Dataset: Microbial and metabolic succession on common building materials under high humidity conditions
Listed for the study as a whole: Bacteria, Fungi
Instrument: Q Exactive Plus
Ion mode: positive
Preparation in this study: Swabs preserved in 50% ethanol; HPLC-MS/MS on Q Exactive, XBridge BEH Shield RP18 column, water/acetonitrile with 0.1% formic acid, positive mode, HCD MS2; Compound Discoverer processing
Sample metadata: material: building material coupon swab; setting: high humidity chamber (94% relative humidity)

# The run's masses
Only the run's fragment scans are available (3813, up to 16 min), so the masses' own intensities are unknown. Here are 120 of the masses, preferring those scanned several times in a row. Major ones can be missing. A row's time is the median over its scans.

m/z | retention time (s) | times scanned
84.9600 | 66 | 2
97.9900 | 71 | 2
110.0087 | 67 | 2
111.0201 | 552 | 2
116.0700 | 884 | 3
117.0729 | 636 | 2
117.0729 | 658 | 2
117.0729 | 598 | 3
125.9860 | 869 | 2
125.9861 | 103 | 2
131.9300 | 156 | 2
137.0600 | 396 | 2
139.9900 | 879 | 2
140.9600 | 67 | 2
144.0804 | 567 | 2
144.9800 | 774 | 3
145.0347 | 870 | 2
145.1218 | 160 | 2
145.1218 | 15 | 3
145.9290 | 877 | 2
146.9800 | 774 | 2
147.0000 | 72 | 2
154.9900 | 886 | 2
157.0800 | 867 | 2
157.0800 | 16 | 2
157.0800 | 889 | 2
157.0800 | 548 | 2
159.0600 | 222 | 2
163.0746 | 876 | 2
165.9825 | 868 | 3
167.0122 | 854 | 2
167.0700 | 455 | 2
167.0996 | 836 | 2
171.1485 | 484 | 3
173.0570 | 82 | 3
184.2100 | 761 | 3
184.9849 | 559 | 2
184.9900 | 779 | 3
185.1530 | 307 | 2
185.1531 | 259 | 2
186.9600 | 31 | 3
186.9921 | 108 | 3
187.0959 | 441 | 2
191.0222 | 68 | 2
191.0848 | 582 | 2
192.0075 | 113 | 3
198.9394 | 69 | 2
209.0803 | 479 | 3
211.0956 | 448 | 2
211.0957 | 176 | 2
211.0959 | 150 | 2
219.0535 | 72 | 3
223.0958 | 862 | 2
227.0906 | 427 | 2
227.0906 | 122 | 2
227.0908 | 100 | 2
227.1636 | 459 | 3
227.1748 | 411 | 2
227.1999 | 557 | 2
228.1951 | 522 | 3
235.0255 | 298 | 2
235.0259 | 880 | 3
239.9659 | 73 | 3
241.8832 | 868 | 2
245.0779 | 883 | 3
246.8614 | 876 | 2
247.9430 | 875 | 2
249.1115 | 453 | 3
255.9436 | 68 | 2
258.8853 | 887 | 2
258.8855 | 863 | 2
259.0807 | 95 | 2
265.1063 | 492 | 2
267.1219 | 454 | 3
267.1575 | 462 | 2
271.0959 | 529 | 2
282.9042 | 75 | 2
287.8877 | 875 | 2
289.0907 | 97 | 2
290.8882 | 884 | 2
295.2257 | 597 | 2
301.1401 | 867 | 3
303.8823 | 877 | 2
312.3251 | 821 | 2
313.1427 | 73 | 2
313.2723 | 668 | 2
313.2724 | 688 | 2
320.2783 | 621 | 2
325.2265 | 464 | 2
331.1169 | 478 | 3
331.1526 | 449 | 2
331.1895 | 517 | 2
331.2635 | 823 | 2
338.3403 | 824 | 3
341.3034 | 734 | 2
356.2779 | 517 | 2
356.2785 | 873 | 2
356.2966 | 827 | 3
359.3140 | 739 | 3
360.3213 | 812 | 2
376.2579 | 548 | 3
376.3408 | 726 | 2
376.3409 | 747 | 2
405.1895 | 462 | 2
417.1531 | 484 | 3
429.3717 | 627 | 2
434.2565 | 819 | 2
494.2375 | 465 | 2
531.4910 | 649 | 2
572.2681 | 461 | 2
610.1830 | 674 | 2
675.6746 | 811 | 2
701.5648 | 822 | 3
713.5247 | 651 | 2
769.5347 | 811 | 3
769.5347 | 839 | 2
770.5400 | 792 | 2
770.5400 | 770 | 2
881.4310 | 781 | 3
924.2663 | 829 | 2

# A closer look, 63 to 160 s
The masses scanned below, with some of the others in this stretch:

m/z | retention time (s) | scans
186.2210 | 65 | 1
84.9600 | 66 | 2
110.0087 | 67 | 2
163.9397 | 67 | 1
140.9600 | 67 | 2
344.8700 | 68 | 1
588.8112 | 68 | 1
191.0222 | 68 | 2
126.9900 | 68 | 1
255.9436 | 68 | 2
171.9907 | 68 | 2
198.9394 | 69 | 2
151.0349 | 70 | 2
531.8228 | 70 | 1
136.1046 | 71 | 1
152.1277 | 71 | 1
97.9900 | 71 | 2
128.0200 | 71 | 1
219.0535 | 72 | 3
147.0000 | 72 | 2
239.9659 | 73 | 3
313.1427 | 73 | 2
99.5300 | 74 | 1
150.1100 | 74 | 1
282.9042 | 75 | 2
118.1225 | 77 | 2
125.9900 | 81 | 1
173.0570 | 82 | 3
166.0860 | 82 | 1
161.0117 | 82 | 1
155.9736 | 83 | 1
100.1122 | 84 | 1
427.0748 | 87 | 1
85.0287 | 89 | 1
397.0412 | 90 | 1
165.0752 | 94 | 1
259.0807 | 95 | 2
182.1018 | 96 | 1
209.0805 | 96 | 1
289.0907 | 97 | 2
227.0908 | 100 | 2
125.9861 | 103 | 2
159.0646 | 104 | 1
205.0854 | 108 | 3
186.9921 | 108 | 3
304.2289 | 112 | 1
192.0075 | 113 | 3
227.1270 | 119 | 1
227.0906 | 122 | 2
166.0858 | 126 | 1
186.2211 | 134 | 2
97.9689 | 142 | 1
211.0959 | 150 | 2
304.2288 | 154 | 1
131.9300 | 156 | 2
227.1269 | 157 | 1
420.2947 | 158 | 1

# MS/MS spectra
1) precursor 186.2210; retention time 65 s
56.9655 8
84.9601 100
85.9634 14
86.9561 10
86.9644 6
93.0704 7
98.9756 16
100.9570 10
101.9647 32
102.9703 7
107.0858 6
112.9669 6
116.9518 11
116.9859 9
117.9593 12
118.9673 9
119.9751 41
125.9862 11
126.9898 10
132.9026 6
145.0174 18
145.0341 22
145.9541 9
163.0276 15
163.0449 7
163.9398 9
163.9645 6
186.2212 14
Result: Ion formula probably C12H28N+. Some main peaks are unassigned, so the spectrum may be mixed.

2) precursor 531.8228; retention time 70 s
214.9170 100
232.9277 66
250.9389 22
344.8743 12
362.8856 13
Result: Reads as inorganic or metal-containing ion.

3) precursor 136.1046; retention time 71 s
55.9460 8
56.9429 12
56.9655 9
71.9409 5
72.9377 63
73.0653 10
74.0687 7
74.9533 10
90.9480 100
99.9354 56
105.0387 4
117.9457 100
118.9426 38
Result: Ion formula probably C6H15O3+. What was isolated is the M+1 isotope of that ion.

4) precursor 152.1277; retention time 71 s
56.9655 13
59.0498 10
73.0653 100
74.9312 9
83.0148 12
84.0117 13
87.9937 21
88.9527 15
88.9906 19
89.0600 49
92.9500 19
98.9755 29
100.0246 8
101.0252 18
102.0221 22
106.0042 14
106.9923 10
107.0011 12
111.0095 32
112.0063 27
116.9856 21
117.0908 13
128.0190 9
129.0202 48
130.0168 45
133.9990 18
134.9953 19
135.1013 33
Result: Likely formula C6H14O3 ([M+NH4]+, ion C6H18NO3+). Some main peaks are unassigned, so the spectrum may be mixed.

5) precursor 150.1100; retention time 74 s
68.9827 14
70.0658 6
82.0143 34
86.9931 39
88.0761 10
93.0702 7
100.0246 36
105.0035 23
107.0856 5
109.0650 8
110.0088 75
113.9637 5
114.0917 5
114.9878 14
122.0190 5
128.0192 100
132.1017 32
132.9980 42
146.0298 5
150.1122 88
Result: No confident formula. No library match.

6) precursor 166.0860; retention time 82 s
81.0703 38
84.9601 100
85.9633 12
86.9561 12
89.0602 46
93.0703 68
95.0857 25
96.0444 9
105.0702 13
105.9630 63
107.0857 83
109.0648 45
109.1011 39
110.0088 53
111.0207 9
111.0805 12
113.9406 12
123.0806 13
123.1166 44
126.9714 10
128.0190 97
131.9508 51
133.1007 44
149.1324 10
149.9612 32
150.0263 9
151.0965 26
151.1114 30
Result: The ion is C9H12NO2+. Some main peaks are unassigned, so the spectrum may be mixed.

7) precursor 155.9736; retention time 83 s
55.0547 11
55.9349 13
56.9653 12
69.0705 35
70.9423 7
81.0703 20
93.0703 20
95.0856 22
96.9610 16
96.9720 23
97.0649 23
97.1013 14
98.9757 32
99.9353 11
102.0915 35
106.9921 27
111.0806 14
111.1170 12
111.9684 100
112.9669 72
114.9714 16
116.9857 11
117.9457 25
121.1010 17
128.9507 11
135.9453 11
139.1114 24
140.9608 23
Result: No confident formula. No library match.

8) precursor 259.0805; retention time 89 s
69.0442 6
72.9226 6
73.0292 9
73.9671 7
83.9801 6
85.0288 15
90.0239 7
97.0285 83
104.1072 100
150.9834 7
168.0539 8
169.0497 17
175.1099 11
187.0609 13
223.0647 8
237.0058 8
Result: The ion is C11H15O7+. This scan alone may not settle the call.
Annotated peaks: 187.0609 C8H11O5+ (C3H4O2 lost) | 169.0497 C8H9O4+ (C3H6O3 lost) | 97.0285 C5H5O2+ | 85.0288 C4H5O2+ | 73.0292 C3H5O2+

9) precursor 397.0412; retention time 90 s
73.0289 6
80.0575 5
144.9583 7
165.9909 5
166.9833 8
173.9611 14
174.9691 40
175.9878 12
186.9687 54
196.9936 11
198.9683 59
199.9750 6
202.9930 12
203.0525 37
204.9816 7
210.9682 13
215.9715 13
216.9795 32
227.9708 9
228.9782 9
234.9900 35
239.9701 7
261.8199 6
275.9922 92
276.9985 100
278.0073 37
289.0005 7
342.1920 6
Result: Losses from the precursor: C6H10O5 to 234.9900, C6H12O6 to 216.9795. By mass alone: 73.0289 C3H5O2+. No confident formula. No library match.

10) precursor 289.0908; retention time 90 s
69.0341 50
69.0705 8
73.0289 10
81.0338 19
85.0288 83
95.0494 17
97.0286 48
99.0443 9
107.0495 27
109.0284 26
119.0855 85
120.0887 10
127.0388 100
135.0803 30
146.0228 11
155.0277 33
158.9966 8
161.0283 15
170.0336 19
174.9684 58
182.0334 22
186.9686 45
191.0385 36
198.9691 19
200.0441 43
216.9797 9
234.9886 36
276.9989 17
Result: The ion is C12H17O8+.
Annotated peaks: 135.0803 C9H11O+ | 127.0388 C6H7O3+ | 119.0855 C9H11+ | 109.0284 C6H5O2+ | 107.0495 C7H7O+ | 99.0443 C5H7O2+ | 97.0286 C5H5O2+ | 95.0494 C6H7O+ | 85.0288 C4H5O2+ | 81.0338 C5H5O+ | 73.0289 C3H5O2+ | 69.0705 C5H9+ | 69.0341 C4H5O+

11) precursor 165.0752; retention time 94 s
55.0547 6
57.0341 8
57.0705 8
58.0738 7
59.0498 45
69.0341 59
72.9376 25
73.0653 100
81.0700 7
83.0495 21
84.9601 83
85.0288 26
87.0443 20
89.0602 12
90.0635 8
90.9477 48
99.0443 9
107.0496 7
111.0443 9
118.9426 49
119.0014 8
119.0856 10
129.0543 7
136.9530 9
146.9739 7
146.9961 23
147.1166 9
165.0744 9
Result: Likely formula C6H12O5 ([M+H]+, ion C6H13O5+).
Annotated peaks: 165.0744 precursor | 129.0543 C6H9O3+ (2 H2O lost) | 111.0443 C6H7O2+ (3 H2O lost) | 99.0443 C5H7O2+ | 89.0602 C4H9O2+ (C2H4O3 lost) | 87.0443 C4H7O2+ (C2H6O3 lost) | 85.0288 C4H5O2+ | 83.0495 C5H7O+ | 73.0653 C4H9O+ (C2H4O4 lost) | 69.0341 C4H5O+ | 59.0498 C3H7O+ | 57.0705 C4H9+ | 57.0341 C3H5O+ | 55.0547 C4H7+

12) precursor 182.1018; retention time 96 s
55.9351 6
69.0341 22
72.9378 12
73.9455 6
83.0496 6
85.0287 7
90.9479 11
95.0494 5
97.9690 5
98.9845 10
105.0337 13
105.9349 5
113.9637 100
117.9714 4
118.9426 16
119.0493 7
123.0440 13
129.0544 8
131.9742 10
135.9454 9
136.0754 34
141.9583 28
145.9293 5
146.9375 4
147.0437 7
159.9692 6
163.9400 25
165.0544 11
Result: Elutes with scan 11, and together they fit one molecule, C6H12O5, as [M+H]+ there and [M+NH4]+ here. So this ion is probably C6H16NO5+.

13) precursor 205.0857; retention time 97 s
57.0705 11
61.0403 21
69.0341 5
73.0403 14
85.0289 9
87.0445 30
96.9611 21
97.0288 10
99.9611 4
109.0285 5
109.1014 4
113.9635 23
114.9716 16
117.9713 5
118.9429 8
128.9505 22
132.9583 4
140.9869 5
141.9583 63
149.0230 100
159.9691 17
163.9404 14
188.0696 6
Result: Likely Monobutyl phthalate, CCCCOC(=O)c1ccccc1C(=O)O (C12H14O4, [M+H-H2O]+). Some main peaks are unassigned, so the spectrum may be mixed.

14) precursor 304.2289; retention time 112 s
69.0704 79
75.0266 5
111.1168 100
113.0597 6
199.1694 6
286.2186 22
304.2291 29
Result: Losses from the precursor: H2O to 286.2186. By mass alone: 111.1168 C8H15+, 69.0704 C5H9+. Tentative formulas, best first: C16H34NO2S+ 0.48. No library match.

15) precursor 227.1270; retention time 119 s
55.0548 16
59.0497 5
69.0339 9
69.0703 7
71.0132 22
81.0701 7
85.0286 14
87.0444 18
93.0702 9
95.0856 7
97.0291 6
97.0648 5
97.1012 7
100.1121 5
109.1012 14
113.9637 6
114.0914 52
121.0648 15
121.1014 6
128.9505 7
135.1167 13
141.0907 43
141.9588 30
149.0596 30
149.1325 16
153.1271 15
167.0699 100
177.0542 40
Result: Likely formula C12H18O4 ([M+H]+, ion C12H19O4+).
Annotated peaks: 167.0699 C9H11O3+ (C3H8O lost) | 153.1271 C10H17O+ (C2H2O3 lost) | 149.1325 C11H17+ (CH2O4 lost) | 149.0596 C9H9O2+ | 141.0907 C8H13O2+ (C4H6O2 lost) | 135.1167 C10H15+ (C2H4O4 lost) | 121.1014 C9H13+ | 121.0648 C8H9O+ | 109.1012 C8H13+ | 97.1012 C7H13+ | 97.0648 C6H9O+ | 97.0291 C5H5O2+ | 95.0856 C7H11+ | 93.0702 C7H9+ | 87.0444 C4H7O2+ | 85.0286 C4H5O2+ | 81.0701 C6H9+ | 71.0132 C3H3O2+ | 69.0703 C5H9+ | 69.0339 C4H5O+ | 59.0497 C3H7O+ | 55.0548 C4H7+

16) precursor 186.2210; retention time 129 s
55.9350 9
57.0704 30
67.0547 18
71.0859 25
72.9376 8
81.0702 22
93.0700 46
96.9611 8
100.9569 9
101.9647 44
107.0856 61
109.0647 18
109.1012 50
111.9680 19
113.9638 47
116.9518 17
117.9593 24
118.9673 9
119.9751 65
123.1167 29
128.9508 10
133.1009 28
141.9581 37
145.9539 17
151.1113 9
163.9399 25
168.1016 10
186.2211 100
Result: Ion formula probably C12H28N+. Some main peaks are unassigned, so the spectrum may be mixed.

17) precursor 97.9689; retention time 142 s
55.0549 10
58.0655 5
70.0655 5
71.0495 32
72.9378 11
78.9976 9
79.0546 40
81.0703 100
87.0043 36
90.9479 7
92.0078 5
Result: No confident formula. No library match.

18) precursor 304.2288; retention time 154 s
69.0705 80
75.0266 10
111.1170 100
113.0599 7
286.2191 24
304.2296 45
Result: Losses from the precursor: H2O to 286.2191. By mass alone: 113.0599 C6H9O2+, 111.1170 C8H15+, 69.0705 C5H9+. Tentative formulas, best first: C16H34NO2S+ 0.41. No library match.

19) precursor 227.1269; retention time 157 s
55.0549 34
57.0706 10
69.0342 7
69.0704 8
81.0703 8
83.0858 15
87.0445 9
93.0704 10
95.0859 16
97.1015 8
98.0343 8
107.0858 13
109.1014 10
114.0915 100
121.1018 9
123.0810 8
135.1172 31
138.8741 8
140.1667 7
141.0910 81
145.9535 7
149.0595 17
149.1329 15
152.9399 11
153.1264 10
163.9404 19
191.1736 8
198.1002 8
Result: Likely formula C12H18O4 ([M+H]+, ion C12H19O4+).
Annotated peaks: 153.1264 C10H17O+ (C2H2O3 lost) | 149.1329 C11H17+ (CH2O4 lost) | 149.0595 C9H9O2+ | 141.0910 C8H13O2+ (C4H6O2 lost) | 135.1172 C10H15+ (C2H4O4 lost) | 123.0810 C8H11O+ | 121.1018 C9H13+ | 109.1014 C8H13+ | 107.0858 C8H11+ | 97.1015 C7H13+ | 95.0859 C7H11+ | 93.0704 C7H9+ | 87.0445 C4H7O2+ | 83.0858 C6H11+ | 81.0703 C6H9+ | 69.0704 C5H9+ | 69.0342 C4H5O+ | 57.0706 C4H9+ | 55.0549 C4H7+
Chance of each structure for C12H18O4 [M+H]+: Butane-1,4-diyl bis(2-methylprop-2-enoate), C=C(C)C(=O)OCCCCOC(=O)C(=C)C, p=0.12 | 1,3-Butyleneglycol dimethacrylate, C=C(C)C(=O)OCCC(C)OC(=O)C(=C)C, p=0.08 | 4-[(E)-but-2-enoyl]oxybutyl (E)-but-2-enoate, CC=CC(=O)OCCCCOC(=O)C=CC, p=0.05 | other, p=0.75

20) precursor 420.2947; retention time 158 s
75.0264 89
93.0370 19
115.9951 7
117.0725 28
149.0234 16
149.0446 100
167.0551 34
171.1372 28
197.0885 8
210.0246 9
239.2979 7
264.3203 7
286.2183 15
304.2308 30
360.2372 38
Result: Tentative formulas, best first: C22H46NO2S2+ 0.71. The first would be C22H45NO2S2 as [M+H]+. If C22H46NO2S2+: fragments: 360.2372 C19H38NOS2+, 304.2308 C16H34NO2S+, 286.2183 C16H32NOS+, 171.1372 C10H19O2+, 167.0551 C6H15OS2+, 149.0446 C6H13S2+, 117.0725 C6H13S+, 93.0370 C3H9OS+, 75.0264 C3H7S+. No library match.

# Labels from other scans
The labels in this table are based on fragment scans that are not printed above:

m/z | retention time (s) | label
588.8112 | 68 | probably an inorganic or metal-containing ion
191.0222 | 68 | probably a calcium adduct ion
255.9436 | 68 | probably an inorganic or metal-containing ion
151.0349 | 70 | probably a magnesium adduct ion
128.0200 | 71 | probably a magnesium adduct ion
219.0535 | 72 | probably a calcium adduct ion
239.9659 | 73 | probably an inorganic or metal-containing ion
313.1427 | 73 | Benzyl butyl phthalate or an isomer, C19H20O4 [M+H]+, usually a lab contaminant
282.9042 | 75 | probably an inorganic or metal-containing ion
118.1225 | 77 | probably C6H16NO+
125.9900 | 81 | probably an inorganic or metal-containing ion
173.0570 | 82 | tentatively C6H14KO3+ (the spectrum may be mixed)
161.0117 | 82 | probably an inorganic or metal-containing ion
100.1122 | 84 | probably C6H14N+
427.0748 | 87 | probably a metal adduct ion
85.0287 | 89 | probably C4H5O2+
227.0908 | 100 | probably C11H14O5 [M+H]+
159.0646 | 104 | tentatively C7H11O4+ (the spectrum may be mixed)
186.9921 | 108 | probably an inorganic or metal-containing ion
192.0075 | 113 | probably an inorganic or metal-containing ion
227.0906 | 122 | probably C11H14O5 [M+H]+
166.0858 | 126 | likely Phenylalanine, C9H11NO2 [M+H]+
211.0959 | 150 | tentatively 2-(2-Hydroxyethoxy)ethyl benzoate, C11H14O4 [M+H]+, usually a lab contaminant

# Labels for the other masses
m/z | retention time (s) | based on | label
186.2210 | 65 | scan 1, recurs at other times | tentatively C12H28N+ (the spectrum may be mixed) (perhaps background, or a peak's tail)
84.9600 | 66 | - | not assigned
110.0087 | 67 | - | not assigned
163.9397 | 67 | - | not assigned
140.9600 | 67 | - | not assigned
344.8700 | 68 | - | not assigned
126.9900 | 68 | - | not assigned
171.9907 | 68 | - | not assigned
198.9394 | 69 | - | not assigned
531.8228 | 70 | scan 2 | probably an inorganic or metal-containing ion
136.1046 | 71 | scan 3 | perhaps an isotope peak of C6H15O3+
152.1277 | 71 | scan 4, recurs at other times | probably C6H14O3 [M+NH4]+ (the spectrum may be mixed) (perhaps background, or a peak's tail)
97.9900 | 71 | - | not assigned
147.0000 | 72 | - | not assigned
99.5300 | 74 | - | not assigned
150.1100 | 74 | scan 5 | not assigned
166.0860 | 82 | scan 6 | probably C9H12NO2+ (the spectrum may be mixed)
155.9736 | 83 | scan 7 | not assigned
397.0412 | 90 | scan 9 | not assigned
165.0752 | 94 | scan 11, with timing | probably [M+H]+ of the molecule that gives 182.1018 (C6H12O5)
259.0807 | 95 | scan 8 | probably C11H15O7+
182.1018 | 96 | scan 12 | probably C6H12O5 [M+NH4]+ (the spectrum may be mixed)
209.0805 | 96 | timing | probably [M+H-H2O]+ of the molecule that gives 227.0908 (C11H14O5)
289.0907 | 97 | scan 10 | C12H17O8+
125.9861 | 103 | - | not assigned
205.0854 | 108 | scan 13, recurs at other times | likely Monobutyl phthalate, C12H14O4 [M+H-H2O]+ (the spectrum may be mixed), usually a lab contaminant (perhaps background, or a peak's tail)
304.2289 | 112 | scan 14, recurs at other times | not assigned (perhaps background, or a peak's tail)
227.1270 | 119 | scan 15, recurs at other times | probably C12H18O4 [M+H]+ (perhaps background, or a peak's tail)
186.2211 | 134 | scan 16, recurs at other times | tentatively C12H28N+ (the spectrum may be mixed) (perhaps background, or a peak's tail)
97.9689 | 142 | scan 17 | not assigned
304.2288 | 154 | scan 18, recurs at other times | not assigned (perhaps background, or a peak's tail)
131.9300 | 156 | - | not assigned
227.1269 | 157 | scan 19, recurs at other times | probably C12H18O4 [M+H]+ (perhaps background, or a peak's tail)
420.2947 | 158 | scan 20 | not assigned

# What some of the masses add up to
- At 96 s, 2 masses probably come from one molecule, C6H12O5: 182.1018 [M+NH4]+ and 165.0752 [M+H]+.
- At 100 s, 2 masses probably come from one molecule, C11H14O5: 227.0908 [M+H]+ and 209.0805 [M+H-H2O]+.